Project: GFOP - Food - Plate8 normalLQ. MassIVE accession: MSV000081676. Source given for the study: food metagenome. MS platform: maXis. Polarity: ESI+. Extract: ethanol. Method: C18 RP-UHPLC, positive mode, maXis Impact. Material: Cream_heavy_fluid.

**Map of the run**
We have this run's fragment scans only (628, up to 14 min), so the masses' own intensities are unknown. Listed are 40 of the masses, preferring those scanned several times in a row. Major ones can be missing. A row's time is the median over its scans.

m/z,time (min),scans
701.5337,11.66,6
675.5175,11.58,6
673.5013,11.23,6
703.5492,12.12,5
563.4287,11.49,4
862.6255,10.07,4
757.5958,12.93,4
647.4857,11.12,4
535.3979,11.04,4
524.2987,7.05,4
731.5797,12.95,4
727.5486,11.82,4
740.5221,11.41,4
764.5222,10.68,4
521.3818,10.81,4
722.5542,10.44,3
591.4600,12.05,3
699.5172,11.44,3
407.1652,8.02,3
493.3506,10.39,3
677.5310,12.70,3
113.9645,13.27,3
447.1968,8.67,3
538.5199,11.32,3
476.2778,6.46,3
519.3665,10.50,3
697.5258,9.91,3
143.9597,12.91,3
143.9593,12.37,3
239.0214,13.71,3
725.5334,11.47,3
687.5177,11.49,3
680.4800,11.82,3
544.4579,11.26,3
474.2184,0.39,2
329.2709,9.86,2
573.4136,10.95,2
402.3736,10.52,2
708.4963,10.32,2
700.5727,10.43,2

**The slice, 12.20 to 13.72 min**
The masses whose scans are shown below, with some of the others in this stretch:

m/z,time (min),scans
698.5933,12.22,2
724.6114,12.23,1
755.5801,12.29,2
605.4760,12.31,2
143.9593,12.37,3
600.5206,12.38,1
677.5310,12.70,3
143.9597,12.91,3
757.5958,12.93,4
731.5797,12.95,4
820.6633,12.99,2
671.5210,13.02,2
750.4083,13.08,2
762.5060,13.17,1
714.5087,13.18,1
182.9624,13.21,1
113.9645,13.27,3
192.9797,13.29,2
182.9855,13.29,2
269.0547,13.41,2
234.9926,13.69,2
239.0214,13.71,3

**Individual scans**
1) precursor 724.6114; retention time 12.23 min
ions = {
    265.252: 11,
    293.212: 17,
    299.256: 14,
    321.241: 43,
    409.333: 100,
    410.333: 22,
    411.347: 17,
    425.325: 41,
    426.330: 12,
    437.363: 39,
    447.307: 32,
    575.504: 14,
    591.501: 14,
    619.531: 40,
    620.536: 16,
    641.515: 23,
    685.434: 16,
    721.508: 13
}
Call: Not annotated.

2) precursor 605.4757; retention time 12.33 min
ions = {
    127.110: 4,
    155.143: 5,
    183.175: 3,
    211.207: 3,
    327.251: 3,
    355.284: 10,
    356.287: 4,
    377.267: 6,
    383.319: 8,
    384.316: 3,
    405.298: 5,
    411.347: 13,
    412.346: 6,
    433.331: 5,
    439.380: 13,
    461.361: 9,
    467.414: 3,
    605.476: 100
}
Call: Tentative composition C35H66NaO6+.
Assigned peaks:
183.175 C12H23O+
211.207 C14H27O+
355.284 C19H40NaO4+
377.267 C21H38NaO4+
383.319 C23H43O4+
411.347 C23H48NaO4+
433.331 C25H46NaO4+
467.414 C29H55O4+
605.476 precursor

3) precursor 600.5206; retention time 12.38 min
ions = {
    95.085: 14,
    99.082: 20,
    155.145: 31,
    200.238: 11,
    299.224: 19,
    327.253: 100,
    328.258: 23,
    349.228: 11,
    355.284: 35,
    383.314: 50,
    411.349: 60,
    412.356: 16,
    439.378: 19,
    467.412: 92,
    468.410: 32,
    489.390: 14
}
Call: [M+NH4]+ of TG 32:0, C35H66O6 (rule-based lipid annotation). Sum composition; the individual chains are not resolved.
Assigned peaks:
95.085 C7H11+
99.082 C6H11O+
200.238 C13H30N+
299.224 C17H31O4+
411.349 C25H47O4+
467.412 C29H55O4+

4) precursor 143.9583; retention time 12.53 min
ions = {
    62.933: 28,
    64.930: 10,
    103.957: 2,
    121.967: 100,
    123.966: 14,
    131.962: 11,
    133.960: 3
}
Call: Likely inorganic or metal-containing ion.

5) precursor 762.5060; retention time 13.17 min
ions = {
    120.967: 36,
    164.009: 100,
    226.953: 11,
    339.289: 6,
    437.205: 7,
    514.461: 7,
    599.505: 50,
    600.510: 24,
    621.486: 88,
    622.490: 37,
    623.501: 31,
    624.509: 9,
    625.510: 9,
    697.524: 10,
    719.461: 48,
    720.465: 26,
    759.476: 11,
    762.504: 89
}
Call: Ion formula C41H74NNaO8P+; adduct and structure open.

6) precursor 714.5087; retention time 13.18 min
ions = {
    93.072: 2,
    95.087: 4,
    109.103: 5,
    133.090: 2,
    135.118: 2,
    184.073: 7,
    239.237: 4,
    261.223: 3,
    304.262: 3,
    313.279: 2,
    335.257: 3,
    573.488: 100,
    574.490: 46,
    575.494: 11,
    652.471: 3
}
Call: Ion formula C39H73NO8P+; adduct and structure open.

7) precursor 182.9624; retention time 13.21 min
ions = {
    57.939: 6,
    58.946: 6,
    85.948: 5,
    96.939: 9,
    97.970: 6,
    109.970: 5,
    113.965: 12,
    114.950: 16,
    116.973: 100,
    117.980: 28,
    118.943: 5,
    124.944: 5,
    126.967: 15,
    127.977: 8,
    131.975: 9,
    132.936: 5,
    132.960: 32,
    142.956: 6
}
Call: Likely inorganic or metal-containing ion.

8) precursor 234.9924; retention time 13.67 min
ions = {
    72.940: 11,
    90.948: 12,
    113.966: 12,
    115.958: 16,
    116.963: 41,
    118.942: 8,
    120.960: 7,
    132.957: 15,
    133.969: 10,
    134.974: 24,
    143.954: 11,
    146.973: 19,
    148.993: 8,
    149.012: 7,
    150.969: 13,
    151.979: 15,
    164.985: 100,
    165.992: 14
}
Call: Likely inorganic or metal-containing ion.

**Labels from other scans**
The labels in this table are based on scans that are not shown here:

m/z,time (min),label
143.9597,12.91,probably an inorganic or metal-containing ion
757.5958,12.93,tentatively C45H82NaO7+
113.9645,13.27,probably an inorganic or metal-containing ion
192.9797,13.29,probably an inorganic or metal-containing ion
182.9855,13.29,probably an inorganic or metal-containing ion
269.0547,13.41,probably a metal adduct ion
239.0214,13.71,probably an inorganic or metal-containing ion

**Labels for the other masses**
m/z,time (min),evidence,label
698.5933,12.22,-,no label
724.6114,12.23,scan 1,no label
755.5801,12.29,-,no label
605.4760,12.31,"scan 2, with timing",probably [M+Na]+ of the molecule that gives 600.5206 (TG 32:0)
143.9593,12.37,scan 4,probably an inorganic or metal-containing ion
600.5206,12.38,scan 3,"TG 32:0, C35H66O6 [M+NH4]+"
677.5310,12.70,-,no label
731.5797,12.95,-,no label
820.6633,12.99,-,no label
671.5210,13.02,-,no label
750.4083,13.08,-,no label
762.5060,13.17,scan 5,probably C41H74NNaO8P+
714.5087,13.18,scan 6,probably C39H73NO8P+
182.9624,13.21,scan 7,probably an inorganic or metal-containing ion
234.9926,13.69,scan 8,probably an inorganic or metal-containing ion

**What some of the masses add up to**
- At 12.38 min, 2 masses probably come from one molecule, TG 32:0 (C35H66O6): 600.5206 [M+NH4]+ and 605.4760 [M+Na]+.